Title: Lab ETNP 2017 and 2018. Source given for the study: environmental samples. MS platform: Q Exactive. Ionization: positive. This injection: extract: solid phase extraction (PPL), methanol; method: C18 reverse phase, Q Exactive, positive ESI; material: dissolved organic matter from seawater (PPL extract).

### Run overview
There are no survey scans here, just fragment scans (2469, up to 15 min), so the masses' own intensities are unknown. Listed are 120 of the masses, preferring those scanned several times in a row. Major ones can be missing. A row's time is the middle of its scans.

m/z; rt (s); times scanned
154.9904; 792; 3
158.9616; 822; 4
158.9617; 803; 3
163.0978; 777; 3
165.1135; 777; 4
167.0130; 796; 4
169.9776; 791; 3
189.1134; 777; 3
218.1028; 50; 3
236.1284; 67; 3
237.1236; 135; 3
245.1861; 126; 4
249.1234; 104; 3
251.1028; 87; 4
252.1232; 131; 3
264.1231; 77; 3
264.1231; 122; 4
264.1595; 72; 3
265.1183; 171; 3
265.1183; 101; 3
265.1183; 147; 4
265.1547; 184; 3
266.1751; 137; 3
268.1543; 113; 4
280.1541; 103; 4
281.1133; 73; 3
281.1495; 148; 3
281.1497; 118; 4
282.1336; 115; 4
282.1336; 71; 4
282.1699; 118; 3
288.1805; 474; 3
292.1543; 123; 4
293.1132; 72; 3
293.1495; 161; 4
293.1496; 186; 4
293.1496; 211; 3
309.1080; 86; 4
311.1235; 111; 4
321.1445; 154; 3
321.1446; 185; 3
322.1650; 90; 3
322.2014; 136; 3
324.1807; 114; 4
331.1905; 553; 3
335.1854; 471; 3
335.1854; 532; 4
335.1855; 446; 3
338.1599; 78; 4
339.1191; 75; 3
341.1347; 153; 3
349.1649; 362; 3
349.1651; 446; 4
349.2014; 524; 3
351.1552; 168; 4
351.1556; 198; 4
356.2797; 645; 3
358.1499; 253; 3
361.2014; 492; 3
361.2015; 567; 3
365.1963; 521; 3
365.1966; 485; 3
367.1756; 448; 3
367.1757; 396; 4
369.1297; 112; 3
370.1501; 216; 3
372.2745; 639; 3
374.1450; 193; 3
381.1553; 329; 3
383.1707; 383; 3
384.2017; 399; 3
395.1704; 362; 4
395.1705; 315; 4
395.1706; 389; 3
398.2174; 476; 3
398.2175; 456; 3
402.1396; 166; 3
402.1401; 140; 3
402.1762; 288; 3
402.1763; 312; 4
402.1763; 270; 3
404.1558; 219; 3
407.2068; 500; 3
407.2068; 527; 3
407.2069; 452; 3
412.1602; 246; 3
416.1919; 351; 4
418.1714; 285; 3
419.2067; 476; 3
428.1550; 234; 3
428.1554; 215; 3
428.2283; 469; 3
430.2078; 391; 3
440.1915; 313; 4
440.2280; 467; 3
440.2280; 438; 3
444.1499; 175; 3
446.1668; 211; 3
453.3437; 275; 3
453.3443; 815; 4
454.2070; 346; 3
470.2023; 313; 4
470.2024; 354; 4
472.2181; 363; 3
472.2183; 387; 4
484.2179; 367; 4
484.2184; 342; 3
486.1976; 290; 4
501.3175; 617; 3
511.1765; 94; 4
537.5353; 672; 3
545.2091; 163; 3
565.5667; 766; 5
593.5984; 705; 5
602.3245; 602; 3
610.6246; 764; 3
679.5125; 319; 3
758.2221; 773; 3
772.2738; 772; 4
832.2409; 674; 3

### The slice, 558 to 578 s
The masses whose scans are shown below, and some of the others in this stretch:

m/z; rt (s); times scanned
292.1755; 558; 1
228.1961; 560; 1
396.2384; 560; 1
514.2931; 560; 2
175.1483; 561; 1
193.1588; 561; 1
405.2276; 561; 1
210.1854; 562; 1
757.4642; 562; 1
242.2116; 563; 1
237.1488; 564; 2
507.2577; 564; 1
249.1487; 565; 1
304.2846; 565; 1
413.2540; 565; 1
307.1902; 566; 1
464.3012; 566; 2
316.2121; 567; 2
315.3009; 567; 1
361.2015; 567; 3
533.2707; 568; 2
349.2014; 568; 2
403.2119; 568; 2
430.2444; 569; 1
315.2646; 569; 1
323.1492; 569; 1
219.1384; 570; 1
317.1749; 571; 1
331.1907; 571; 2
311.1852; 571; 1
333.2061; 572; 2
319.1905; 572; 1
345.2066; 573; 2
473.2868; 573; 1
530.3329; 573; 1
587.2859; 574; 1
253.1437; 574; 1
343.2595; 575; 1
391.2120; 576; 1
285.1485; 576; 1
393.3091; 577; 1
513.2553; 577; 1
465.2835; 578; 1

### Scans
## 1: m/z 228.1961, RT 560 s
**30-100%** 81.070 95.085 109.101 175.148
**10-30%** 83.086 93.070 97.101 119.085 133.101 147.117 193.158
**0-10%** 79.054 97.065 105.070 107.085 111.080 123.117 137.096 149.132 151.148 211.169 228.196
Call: Composition C13H26NO2+; not identified further. Confidence 1.00. Likely class: Fatty Acyls.
Fragment ions: 79.054 C6H7+; 81.070 C6H9+; 83.086 C6H11+; 93.070 C7H9+; 95.085 C7H11+; 97.065 C6H9O+; 97.101 C7H13+; 105.070 C8H9+; 107.085 C8H11+; 109.101 C8H13+; 111.080 C7H11O+; 119.085 C9H11+; 123.117 C9H15+; 133.101 C10H13+; 147.117 C11H15+; 149.132 C11H17+; 151.148 C11H19+; 175.148 C13H19+; 193.158 C13H21O+; 211.169 C13H23O2+; 228.196 C13H26NO2+ (precursor)

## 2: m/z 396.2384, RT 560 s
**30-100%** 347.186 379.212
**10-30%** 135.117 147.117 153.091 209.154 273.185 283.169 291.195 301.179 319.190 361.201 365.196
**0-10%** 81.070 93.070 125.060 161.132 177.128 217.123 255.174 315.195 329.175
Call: Likely formula C21H30O6 ([M+NH4]+, ion C21H34NO6+). Confidence 0.97.
Fragment ions: 81.070 C6H9+; 93.070 C7H9+; 125.060 C7H9O2+; 135.117 C10H15+; 147.117 C11H15+; 153.091 C9H13O2+; 161.132 C12H17+; 177.128 C12H17O+; 209.154 C13H21O2+; 217.123 C14H17O2+; 255.174 C18H23O+; 273.185 C18H25O2+; 283.169 C19H23O2+; 291.195 C18H27O3+; 301.179 C19H25O3+; 315.195 C20H27O3+; 319.190 C19H27O4+; 329.175 C20H25O4+; 347.186 C20H27O5+; 361.201 C21H29O5+; 365.196 C20H29O6+; 379.212 C21H31O6+

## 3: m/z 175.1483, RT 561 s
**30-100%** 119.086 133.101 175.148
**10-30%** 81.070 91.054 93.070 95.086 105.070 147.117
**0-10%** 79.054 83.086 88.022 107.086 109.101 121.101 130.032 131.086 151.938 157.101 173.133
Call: Composition C13H19+; not identified further. May be an in-source fragment. Confidence 1.00.
Fragment ions: 79.054 C6H7+; 81.070 C6H9+; 91.054 C7H7+; 93.070 C7H9+; 95.086 C7H11+; 105.070 C8H9+; 107.086 C8H11+; 109.101 C8H13+; 119.086 C9H11+; 121.101 C9H13+; 131.086 C10H11+; 133.101 C10H13+; 147.117 C11H15+; 175.148 C13H19+ (precursor)

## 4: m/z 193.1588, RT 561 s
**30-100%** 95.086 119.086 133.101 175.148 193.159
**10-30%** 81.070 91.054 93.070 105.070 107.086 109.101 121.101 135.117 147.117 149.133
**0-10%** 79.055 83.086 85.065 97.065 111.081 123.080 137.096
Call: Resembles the [M+H-H2O]+ spectrum of FA 14:1 (m/z 209.1900); the precursor differs by -CH4. Ion formula C13H21O+. Treat the relationship as a lead only.
Fragment ions: 79.055 C6H7+; 81.070 C6H9+; 83.086 C6H11+; 85.065 C5H9O+; 91.054 C7H7+; 93.070 C7H9+; 95.086 C7H11+; 97.065 C6H9O+; 105.070 C8H9+; 107.086 C8H11+; 109.101 C8H13+; 111.081 C7H11O+; 119.086 C9H11+; 121.101 C9H13+; 123.080 C8H11O+; 133.101 C10H13+; 135.117 C10H15+; 137.096 C9H13O+; 147.117 C11H15+; 149.133 C11H17+; 175.148 C13H19+; 193.159 C13H21O+ (precursor)

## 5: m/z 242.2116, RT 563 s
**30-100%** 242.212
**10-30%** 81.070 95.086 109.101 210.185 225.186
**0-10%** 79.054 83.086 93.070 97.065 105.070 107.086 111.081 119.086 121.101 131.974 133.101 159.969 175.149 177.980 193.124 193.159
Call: Likely formula C14H27NO2 ([M+H]+, ion C14H28NO2+). Confidence 0.81.
Fragment ions: 79.054 C6H7+; 81.070 C6H9+; 83.086 C6H11+; 93.070 C7H9+; 95.086 C7H11+; 97.065 C6H9O+; 105.070 C8H9+; 107.086 C8H11+; 109.101 C8H13+; 111.081 C7H11O+; 119.086 C9H11+; 121.101 C9H13+; 133.101 C10H13+; 175.149 C13H19+; 193.159 C13H21O+; 210.185 C13H24NO+; 225.186 C14H25O2+; 242.212 C14H28NO2+ (precursor)
Candidates for C14H27NO2 [M+H]+, with the chance of each: methyl (Z)-13-aminotridec-8-enoate, COC(=O)CCCCCCC=CCCCCN: 0.44; methyl 2-[1-(aminomethyl)-4-tert-butylcyclohexyl]acetate, COC(=O)CC1(CN)CCC(C(C)(C)C)CC1: 0.05; not listed: 0.51

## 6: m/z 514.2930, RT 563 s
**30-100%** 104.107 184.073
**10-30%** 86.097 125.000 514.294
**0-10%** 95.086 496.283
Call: Fragments are those of a lysophosphatidylcholine. Mass fits LPC 18:5, C26H44NO7P, as [M+H]+. Double-bond position and branching are not determined.
Fragment ions: 86.097 C5H12N+; 104.107 C5H14NO+; 125.000 C2H6O4P+; 184.073 C5H15NO4P+; 496.283 C26H43NO6P+; 514.294 C26H45NO7P+ (precursor)

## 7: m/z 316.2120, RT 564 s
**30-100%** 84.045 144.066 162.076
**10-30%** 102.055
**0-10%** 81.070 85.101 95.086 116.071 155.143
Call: Likely formula C16H29NO5 ([M+H]+, ion C16H30NO5+). Confidence 0.94.
Fragment ions: 84.045 C4H6NO+; 102.055 C4H8NO2+; 116.071 C5H10NO2+; 144.066 C6H10NO3+; 162.076 C6H12NO4+
Candidates for C16H29NO5 [M+H]+, with the chance of each: aminoadipic-acid-C10:0, CCCCCCCCCC(=O)NC(CCCC(=O)O)C(=O)O (in silico): 0.13; not listed: 0.87

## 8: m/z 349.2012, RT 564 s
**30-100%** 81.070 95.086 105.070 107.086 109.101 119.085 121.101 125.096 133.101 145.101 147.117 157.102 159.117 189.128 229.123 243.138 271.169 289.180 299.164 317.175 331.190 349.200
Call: Likely formula C20H28O5 ([M+H]+, ion C20H29O5+). Confidence 0.85.
Fragment ions: 81.070 C6H9+; 95.086 C7H11+; 105.070 C8H9+; 107.086 C8H11+; 109.101 C8H13+; 119.085 C9H11+; 121.101 C9H13+; 125.096 C8H13O+; 133.101 C10H13+; 145.101 C11H13+; 147.117 C11H15+; 157.102 C12H13+; 159.117 C12H15+; 189.128 C13H17O+; 229.123 C15H17O2+; 243.138 C16H19O2+; 271.169 C18H23O2+; 289.180 C18H25O3+; 299.164 C19H23O3+; 317.175 C19H25O4+; 331.190 C20H27O4+; 349.200 C20H29O5+ (precursor)

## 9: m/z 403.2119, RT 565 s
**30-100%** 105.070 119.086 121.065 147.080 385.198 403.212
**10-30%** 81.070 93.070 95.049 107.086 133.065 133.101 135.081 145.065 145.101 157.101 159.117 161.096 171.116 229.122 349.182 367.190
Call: Composition C23H31O6+; not identified further. Confidence 1.00.
Fragment ions: 81.070 C6H9+; 93.070 C7H9+; 95.049 C6H7O+; 105.070 C8H9+; 107.086 C8H11+; 119.086 C9H11+; 121.065 C8H9O+; 133.065 C9H9O+; 133.101 C10H13+; 135.081 C9H11O+; 145.065 C10H9O+; 145.101 C11H13+; 147.080 C10H11O+; 157.101 C12H13+; 159.117 C12H15+; 161.096 C11H13O+; 171.116 C13H15+; 229.122 C15H17O2+; 367.190 C23H27O4+; 403.212 C23H31O6+ (precursor)

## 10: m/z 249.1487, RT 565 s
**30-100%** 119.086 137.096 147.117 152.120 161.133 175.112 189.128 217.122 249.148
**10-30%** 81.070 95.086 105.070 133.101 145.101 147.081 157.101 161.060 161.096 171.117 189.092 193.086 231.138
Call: Composition C15H21O3+; not identified further. Confidence 1.00.
Fragment ions: 81.070 C6H9+; 95.086 C7H11+; 105.070 C8H9+; 119.086 C9H11+; 133.101 C10H13+; 137.096 C9H13O+; 145.101 C11H13+; 147.081 C10H11O+; 147.117 C11H15+; 157.101 C12H13+; 161.060 C10H9O2+; 161.096 C11H13O+; 161.133 C12H17+; 171.117 C13H15+; 175.112 C12H15O+; 189.092 C12H13O2+; 189.128 C13H17O+; 193.086 C11H13O3+; 217.122 C14H17O2+; 231.138 C15H19O2+; 249.148 C15H21O3+ (precursor)

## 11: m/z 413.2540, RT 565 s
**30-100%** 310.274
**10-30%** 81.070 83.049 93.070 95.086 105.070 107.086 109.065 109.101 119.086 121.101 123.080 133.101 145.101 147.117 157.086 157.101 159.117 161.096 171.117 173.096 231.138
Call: Fragments with one fitting formula: 171.117 C13H15+, 159.117 C12H15+, 157.101 C12H13+, 157.086 C8H13O3+, 147.117 C11H15+, 145.101 C11H13+, 133.101 C10H13+, 123.080 C8H11O+, 121.101 C9H13+, 119.086 C9H11+, 109.101 C8H13+, 109.065 C7H9O+, 107.086 C8H11+, 105.070 C8H9+, 95.086 C7H11+, 93.070 C7H9+, 83.049 C5H7O+, 81.070 C6H9+.

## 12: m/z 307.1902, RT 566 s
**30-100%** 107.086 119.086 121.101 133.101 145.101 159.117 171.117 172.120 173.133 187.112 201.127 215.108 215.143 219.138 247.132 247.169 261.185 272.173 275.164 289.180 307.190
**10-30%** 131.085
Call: Composition C18H27O4+; not identified further. Confidence 0.99.
Fragment ions: 107.086 C8H11+; 119.086 C9H11+; 121.101 C9H13+; 131.085 C10H11+; 133.101 C10H13+; 145.101 C11H13+; 159.117 C12H15+; 171.117 C13H15+; 173.133 C13H17+; 187.112 C13H15O+; 201.127 C14H17O+; 215.143 C15H19O+; 219.138 C14H19O2+; 247.132 C15H19O3+; 247.169 C16H23O2+; 261.185 C17H25O2+; 275.164 C17H23O3+; 289.180 C18H25O3+; 307.190 C18H27O4+ (precursor)

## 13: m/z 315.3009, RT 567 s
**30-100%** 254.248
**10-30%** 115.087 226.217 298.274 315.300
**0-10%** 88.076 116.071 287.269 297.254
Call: Likely formula C18H38N2O2 ([M+H]+, ion C18H39N2O2+). Confidence 0.80.
Fragment ions: 115.087 C5H11N2O+; 116.071 C5H10NO2+; 226.217 C14H28NO+; 254.248 C16H32NO+; 298.274 C18H36NO2+; 315.300 C18H39N2O2+ (precursor)

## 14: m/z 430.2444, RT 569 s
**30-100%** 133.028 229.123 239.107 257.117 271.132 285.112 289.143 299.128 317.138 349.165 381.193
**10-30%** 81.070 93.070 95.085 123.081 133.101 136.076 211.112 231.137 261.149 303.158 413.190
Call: Composition C21H36NO8+; not identified further. Confidence 0.98.
Fragment ions: 81.070 C6H9+; 93.070 C7H9+; 95.085 C7H11+; 123.081 C8H11O+; 133.028 C8H5O2+; 133.101 C10H13+; 211.112 C15H15O+; 229.123 C15H17O2+; 231.137 C15H19O2+; 299.128 C18H19O4+; 303.158 C18H23O4+; 317.138 C18H21O5+; 349.165 C19H25O6+

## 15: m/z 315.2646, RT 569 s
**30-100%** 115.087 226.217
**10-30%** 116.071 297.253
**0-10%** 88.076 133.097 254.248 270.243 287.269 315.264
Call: Likely formula C17H34N2O3 ([M+H]+, ion C17H35N2O3+). Confidence 0.90.
Fragment ions: 115.087 C5H11N2O+; 116.071 C5H10NO2+; 133.097 C5H13N2O2+; 226.217 C14H28NO+; 254.248 C16H32NO+; 270.243 C16H32NO2+; 287.269 C16H35N2O2+; 297.253 C17H33N2O2+; 315.264 C17H35N2O3+ (precursor)

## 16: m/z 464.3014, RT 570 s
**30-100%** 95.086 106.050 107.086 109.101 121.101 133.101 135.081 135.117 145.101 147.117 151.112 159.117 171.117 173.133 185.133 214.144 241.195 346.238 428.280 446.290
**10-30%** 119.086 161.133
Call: Composition C26H42NO6+; not identified further. Confidence 1.00.
Fragment ions: 95.086 C7H11+; 106.050 C3H8NO3+; 107.086 C8H11+; 109.101 C8H13+; 119.086 C9H11+; 121.101 C9H13+; 133.101 C10H13+; 135.081 C9H11O+; 135.117 C10H15+; 145.101 C11H13+; 147.117 C11H15+; 151.112 C10H15O+; 159.117 C12H15+; 161.133 C12H17+; 171.117 C13H15+; 173.133 C13H17+; 185.133 C14H17+; 214.144 C11H20NO3+; 241.195 C18H25+; 346.238 C21H32NO3+; 428.280 C26H38NO4+; 446.290 C26H40NO5+

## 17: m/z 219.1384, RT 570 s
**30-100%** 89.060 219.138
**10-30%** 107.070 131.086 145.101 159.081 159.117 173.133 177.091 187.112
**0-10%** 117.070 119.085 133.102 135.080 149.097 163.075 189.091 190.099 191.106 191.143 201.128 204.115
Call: Composition C14H19O2+; not identified further. Confidence 1.00.
Fragment ions: 117.070 C9H9+; 119.085 C9H11+; 131.086 C10H11+; 133.102 C10H13+; 135.080 C9H11O+; 145.101 C11H13+; 149.097 C10H13O+; 159.081 C11H11O+; 159.117 C12H15+; 163.075 C10H11O2+; 173.133 C13H17+; 177.091 C11H13O2+; 187.112 C13H15O+; 189.091 C12H13O2+; 190.099 C12H14O2+•; 191.106 C12H15O2+; 191.143 C13H19O+; 201.128 C14H17O+; 204.115 C13H16O2+•; 219.138 C14H19O2+ (precursor)

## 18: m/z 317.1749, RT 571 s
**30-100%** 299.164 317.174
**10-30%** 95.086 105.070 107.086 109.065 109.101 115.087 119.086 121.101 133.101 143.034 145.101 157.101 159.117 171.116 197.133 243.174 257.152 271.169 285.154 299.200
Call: Composition C19H25O4+; not identified further. Confidence 0.99.
Fragment ions: 95.086 C7H11+; 105.070 C8H9+; 107.086 C8H11+; 109.065 C7H9O+; 109.101 C8H13+; 119.086 C9H11+; 121.101 C9H13+; 133.101 C10H13+; 143.034 C6H7O4+; 145.101 C11H13+; 157.101 C12H13+; 159.117 C12H15+; 171.116 C13H15+; 197.133 C15H17+; 243.174 C17H23O+; 271.169 C18H23O2+; 299.164 C19H23O3+; 317.174 C19H25O4+ (precursor)

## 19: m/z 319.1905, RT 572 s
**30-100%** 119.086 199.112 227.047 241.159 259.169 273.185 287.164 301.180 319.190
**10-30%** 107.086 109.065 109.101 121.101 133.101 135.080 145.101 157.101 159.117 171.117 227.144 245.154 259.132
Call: Composition C19H27O4+; not identified further. Confidence 0.99.
Fragment ions: 107.086 C8H11+; 109.065 C7H9O+; 109.101 C8H13+; 119.086 C9H11+; 121.101 C9H13+; 133.101 C10H13+; 135.080 C9H11O+; 145.101 C11H13+; 157.101 C12H13+; 159.117 C12H15+; 171.117 C13H15+; 199.112 C14H15O+; 227.144 C16H19O+; 241.159 C17H21O+; 245.154 C16H21O2+; 259.132 C16H19O3+; 259.169 C17H23O2+; 273.185 C18H25O2+; 287.164 C18H23O3+; 301.180 C19H25O3+; 319.190 C19H27O4+ (precursor)

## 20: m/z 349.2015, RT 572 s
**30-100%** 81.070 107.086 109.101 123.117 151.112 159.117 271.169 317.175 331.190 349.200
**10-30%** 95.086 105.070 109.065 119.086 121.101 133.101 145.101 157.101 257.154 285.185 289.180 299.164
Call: Composition C20H29O5+; not identified further. Confidence 1.00.
Fragment ions: 81.070 C6H9+; 95.086 C7H11+; 105.070 C8H9+; 107.086 C8H11+; 109.065 C7H9O+; 109.101 C8H13+; 119.086 C9H11+; 121.101 C9H13+; 123.117 C9H15+; 133.101 C10H13+; 145.101 C11H13+; 151.112 C10H15O+; 157.101 C12H13+; 159.117 C12H15+; 257.154 C17H21O2+; 271.169 C18H23O2+; 285.185 C19H25O2+; 289.180 C18H25O3+; 299.164 C19H23O3+; 317.175 C19H25O4+; 331.190 C20H27O4+; 349.200 C20H29O5+ (precursor)

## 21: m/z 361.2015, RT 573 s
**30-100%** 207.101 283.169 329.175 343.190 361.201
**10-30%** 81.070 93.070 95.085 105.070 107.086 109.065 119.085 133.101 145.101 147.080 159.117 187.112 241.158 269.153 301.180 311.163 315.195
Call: Composition C21H29O5+; not identified further. Confidence 1.00.
Fragment ions: 81.070 C6H9+; 93.070 C7H9+; 95.085 C7H11+; 105.070 C8H9+; 107.086 C8H11+; 109.065 C7H9O+; 119.085 C9H11+; 133.101 C10H13+; 145.101 C11H13+; 147.080 C10H11O+; 159.117 C12H15+; 187.112 C13H15O+; 207.101 C12H15O3+; 241.158 C17H21O+; 269.153 C18H21O2+; 283.169 C19H23O2+; 301.180 C19H25O3+; 311.163 C20H23O3+; 315.195 C20H27O3+; 329.175 C20H25O4+; 343.190 C21H27O4+; 361.201 C21H29O5+ (precursor)

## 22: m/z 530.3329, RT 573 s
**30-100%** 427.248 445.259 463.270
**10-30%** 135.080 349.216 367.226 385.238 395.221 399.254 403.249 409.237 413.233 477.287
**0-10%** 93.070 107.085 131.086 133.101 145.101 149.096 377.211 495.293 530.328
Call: Likely formula C27H44O9 ([M+NH4]+, ion C27H48NO9+). Confidence 0.97.
Fragment ions: 93.070 C7H9+; 107.085 C8H11+; 131.086 C10H11+; 133.101 C10H13+; 135.080 C9H11O+; 145.101 C11H13+; 149.096 C10H13O+; 367.226 C24H31O3+; 385.238 C24H33O4+; 399.254 C25H35O4+; 403.249 C24H35O5+; 413.233 C25H33O5+; 427.248 C26H35O5+; 445.259 C26H37O6+; 463.270 C26H39O7+; 495.293 C27H43O8+; 530.328 C27H48NO9+ (precursor)

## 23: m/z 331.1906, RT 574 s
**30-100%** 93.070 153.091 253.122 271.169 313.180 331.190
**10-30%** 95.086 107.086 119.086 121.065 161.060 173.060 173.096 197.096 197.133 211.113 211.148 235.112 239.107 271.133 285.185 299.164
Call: Comes out with scan 8, and together they fit one molecule, C20H28O5, as [M+H]+ there and [M+H-H2O]+ here. The ion is then C20H27O4+.
Fragment ions: 93.070 C7H9+; 95.086 C7H11+; 107.086 C8H11+; 119.086 C9H11+; 121.065 C8H9O+; 153.091 C9H13O2+; 161.060 C10H9O2+; 173.060 C11H9O2+; 173.096 C12H13O+; 197.096 C14H13O+; 197.133 C15H17+; 211.113 C15H15O+; 211.148 C16H19+; 235.112 C17H15O+; 253.122 C17H17O2+; 271.133 C17H19O3+; 271.169 C18H23O2+; 285.185 C19H25O2+; 299.164 C19H23O3+; 313.180 C20H25O3+; 331.190 C20H27O4+ (precursor)

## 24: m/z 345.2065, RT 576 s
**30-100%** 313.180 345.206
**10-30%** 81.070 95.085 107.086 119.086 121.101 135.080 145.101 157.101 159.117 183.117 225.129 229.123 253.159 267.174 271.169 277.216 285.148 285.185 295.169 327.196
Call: Composition C21H29O4+; not identified further. Confidence 1.00.
Fragment ions: 81.070 C6H9+; 95.085 C7H11+; 107.086 C8H11+; 119.086 C9H11+; 121.101 C9H13+; 135.080 C9H11O+; 145.101 C11H13+; 157.101 C12H13+; 159.117 C12H15+; 183.117 C14H15+; 229.123 C15H17O2+; 253.159 C18H21O+; 267.174 C19H23O+; 271.169 C18H23O2+; 285.148 C18H21O3+; 285.185 C19H25O2+; 295.169 C20H23O2+; 313.180 C20H25O3+; 327.196 C21H27O3+; 345.206 C21H29O4+ (precursor)

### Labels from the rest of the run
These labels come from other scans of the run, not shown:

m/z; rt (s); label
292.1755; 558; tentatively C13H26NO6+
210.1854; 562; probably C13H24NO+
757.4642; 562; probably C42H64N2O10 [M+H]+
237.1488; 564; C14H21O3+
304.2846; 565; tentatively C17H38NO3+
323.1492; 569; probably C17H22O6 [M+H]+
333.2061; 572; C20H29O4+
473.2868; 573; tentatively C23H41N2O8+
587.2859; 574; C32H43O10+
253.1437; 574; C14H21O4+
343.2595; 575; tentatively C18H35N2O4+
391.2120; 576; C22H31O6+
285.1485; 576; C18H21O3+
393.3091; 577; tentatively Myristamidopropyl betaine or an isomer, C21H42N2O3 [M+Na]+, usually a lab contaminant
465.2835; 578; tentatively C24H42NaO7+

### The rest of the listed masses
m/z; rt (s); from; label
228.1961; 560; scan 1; C13H26NO2+
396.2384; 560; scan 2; probably C21H30O6 [M+NH4]+
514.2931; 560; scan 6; LPC 18:5, C26H44NO7P [M+H]+
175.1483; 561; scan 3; C13H19+
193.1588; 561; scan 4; C13H21O+
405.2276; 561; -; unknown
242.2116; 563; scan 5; probably C14H27NO2 [M+H]+
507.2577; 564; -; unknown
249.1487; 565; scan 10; C15H21O3+
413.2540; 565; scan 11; unknown
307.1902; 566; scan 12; C18H27O4+
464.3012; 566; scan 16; C26H42NO6+
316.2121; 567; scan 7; probably C16H29NO5 [M+H]+
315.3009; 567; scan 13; probably C18H38N2O2 [M+H]+
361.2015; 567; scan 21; C21H29O5+
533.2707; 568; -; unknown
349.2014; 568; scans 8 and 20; probably C20H28O5 [M+H]+
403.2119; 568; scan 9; C23H31O6+
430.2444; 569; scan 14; C21H36NO8+
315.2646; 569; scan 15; probably C17H34N2O3 [M+H]+
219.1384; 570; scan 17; C14H19O2+
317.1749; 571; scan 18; C19H25O4+
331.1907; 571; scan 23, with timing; probably [M+H-H2O]+ of the molecule that gives 349.2014 (C20H28O5)
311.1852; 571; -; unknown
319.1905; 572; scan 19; C19H27O4+
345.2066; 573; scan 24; C21H29O4+
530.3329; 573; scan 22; probably C27H44O9 [M+NH4]+
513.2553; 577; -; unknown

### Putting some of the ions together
- At 568 s, 2 masses probably come from one molecule, C20H28O5: 349.2014 [M+H]+ and 331.1907 [M+H-H2O]+.